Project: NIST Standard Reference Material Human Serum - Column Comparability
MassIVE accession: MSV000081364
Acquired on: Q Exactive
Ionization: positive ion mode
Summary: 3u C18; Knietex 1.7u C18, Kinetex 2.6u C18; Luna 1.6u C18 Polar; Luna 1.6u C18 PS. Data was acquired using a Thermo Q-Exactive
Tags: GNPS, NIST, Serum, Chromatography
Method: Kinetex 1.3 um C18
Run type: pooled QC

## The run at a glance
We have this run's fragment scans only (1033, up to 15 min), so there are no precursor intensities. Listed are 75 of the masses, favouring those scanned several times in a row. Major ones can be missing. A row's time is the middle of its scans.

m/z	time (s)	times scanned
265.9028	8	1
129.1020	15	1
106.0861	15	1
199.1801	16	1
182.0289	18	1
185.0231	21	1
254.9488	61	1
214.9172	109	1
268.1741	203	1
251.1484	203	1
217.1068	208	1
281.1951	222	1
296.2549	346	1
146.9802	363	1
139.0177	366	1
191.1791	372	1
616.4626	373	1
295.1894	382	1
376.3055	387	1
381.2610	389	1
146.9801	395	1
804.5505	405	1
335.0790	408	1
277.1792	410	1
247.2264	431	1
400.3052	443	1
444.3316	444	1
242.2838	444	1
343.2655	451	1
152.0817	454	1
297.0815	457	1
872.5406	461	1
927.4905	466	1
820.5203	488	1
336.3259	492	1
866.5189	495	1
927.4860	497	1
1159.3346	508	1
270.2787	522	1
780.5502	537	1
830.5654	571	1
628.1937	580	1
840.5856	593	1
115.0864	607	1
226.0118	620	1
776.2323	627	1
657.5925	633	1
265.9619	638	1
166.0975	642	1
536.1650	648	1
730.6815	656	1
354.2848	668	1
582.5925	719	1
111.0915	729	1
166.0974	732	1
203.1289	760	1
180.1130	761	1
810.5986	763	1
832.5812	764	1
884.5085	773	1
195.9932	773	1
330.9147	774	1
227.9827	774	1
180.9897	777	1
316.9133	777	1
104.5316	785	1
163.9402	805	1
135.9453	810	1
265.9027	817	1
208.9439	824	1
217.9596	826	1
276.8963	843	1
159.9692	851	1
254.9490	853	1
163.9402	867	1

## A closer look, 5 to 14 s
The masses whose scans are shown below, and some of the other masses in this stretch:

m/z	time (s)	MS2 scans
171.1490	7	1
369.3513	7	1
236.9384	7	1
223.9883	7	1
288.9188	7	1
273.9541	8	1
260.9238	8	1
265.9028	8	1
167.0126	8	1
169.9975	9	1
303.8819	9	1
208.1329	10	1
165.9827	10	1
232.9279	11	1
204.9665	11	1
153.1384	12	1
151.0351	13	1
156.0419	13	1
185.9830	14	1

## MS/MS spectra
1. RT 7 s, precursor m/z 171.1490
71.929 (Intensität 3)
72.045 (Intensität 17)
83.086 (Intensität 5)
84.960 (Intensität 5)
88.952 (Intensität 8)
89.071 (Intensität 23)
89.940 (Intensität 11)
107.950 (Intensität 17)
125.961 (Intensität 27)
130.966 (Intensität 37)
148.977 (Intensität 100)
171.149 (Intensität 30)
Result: Ion formula probably C9H19N2O+. Some main peaks are unassigned, so the spectrum may be mixed.

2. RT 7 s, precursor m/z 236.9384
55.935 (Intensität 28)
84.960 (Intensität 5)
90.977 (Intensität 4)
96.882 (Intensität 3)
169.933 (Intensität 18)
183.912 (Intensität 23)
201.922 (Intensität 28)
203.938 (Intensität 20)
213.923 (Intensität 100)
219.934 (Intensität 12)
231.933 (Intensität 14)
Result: Reads as inorganic or metal-containing ion.

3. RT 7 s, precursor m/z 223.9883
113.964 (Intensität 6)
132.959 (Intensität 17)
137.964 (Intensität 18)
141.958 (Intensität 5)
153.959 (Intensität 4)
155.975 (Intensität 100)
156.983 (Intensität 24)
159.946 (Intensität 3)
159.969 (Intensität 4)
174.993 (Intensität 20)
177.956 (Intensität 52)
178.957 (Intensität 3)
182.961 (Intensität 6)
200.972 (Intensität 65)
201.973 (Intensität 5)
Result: Reads as inorganic or metal-containing ion.

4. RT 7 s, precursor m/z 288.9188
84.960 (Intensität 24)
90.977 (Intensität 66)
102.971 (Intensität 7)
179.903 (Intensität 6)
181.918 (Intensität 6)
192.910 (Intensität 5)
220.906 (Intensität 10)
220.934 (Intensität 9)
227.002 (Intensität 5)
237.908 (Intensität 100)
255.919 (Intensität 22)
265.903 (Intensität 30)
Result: Reads as inorganic or metal-containing ion.

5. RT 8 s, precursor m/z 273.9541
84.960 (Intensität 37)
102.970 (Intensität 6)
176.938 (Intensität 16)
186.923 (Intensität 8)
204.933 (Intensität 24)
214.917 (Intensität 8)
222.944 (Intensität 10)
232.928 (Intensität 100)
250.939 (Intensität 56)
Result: Reads as inorganic or metal-containing ion.

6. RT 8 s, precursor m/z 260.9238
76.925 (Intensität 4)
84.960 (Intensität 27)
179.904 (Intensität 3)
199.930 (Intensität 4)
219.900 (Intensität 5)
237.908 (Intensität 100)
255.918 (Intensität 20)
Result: Reads as inorganic or metal-containing ion.

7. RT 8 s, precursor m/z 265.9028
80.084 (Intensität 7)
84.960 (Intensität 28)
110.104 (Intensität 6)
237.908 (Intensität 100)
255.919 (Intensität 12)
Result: Reads as inorganic or metal-containing ion.

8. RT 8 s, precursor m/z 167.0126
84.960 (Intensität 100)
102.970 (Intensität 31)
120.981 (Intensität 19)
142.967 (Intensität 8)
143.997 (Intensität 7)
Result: Probably not a sample metabolite as such: calcium adduct ion, CaC5H7N2O2+.

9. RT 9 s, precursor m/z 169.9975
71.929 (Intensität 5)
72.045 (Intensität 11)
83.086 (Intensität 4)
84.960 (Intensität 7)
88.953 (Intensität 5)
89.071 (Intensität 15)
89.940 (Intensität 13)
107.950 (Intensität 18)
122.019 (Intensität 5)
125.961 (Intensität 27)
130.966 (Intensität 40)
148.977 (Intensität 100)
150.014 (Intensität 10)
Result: Reads as inorganic or metal-containing ion.

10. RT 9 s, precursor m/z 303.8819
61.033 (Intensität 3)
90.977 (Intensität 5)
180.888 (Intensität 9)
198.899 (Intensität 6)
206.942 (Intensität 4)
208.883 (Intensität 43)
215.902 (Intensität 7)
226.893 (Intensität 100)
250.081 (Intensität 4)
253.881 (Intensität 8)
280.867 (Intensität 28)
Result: Reads as inorganic or metal-containing ion.

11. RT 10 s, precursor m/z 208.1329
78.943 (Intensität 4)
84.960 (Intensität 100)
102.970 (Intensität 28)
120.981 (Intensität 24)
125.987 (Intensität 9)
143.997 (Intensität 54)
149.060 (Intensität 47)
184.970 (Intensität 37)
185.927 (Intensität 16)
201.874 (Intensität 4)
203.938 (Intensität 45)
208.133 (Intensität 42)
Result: Ion formula probably C12H18NO2+. Some main peaks are unassigned, so the spectrum may be mixed.

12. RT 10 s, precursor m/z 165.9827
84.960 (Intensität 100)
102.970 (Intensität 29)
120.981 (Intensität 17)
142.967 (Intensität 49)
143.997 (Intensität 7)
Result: Reads as inorganic or metal-containing ion.

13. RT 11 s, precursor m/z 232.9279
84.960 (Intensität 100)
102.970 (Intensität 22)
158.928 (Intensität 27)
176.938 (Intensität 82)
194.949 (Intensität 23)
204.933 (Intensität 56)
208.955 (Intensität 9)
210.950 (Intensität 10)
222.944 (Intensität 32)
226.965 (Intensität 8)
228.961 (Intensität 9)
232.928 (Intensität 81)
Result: Reads as inorganic or metal-containing ion.

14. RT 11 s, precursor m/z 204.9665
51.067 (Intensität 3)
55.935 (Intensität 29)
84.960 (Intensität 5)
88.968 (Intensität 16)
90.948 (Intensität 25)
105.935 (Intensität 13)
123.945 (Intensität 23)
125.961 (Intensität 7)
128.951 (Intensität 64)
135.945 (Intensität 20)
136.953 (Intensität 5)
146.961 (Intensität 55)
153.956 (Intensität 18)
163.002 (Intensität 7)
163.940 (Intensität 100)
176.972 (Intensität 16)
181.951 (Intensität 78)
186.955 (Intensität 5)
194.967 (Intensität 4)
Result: Reads as inorganic or metal-containing ion.

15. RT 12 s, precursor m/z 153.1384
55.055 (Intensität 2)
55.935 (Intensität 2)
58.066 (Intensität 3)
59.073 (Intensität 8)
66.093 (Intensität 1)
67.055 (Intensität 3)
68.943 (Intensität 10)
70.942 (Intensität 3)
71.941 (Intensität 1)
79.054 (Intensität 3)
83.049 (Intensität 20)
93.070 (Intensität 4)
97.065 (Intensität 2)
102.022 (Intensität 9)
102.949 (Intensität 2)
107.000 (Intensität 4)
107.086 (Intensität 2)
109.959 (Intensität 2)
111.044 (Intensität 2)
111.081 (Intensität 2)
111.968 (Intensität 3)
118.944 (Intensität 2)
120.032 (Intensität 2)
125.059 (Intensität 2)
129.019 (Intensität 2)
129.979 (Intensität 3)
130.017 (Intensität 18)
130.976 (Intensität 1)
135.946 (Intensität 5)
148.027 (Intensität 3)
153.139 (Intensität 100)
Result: Ion formula probably C9H17N2+.

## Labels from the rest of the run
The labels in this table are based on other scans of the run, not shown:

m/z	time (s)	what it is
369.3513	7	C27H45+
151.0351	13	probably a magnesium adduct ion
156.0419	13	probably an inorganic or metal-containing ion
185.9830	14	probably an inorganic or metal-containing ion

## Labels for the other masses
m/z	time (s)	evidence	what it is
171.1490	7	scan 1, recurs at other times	tentatively C9H19N2O+ (the spectrum may be mixed) (perhaps background, or a peak's tail)
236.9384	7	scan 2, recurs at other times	probably an inorganic or metal-containing ion (perhaps background, or a peak's tail)
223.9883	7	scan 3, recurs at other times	probably an inorganic or metal-containing ion (perhaps background, or a peak's tail)
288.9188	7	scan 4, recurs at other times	probably an inorganic or metal-containing ion (perhaps background, or a peak's tail)
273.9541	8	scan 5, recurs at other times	probably an inorganic or metal-containing ion (perhaps background, or a peak's tail)
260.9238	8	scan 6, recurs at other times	probably an inorganic or metal-containing ion (perhaps background, or a peak's tail)
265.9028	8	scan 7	probably an inorganic or metal-containing ion
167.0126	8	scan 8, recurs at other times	probably a calcium adduct ion (perhaps background, or a peak's tail)
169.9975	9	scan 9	probably an inorganic or metal-containing ion
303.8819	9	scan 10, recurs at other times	probably an inorganic or metal-containing ion (perhaps background, or a peak's tail)
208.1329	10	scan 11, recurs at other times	tentatively C12H18NO2+ (the spectrum may be mixed) (perhaps background, or a peak's tail)
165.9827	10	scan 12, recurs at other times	probably an inorganic or metal-containing ion (perhaps background, or a peak's tail)
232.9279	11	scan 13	probably an inorganic or metal-containing ion
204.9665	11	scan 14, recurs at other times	probably an inorganic or metal-containing ion (perhaps background, or a peak's tail)
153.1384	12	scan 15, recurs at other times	tentatively C9H17N2+ (perhaps background, or a peak's tail)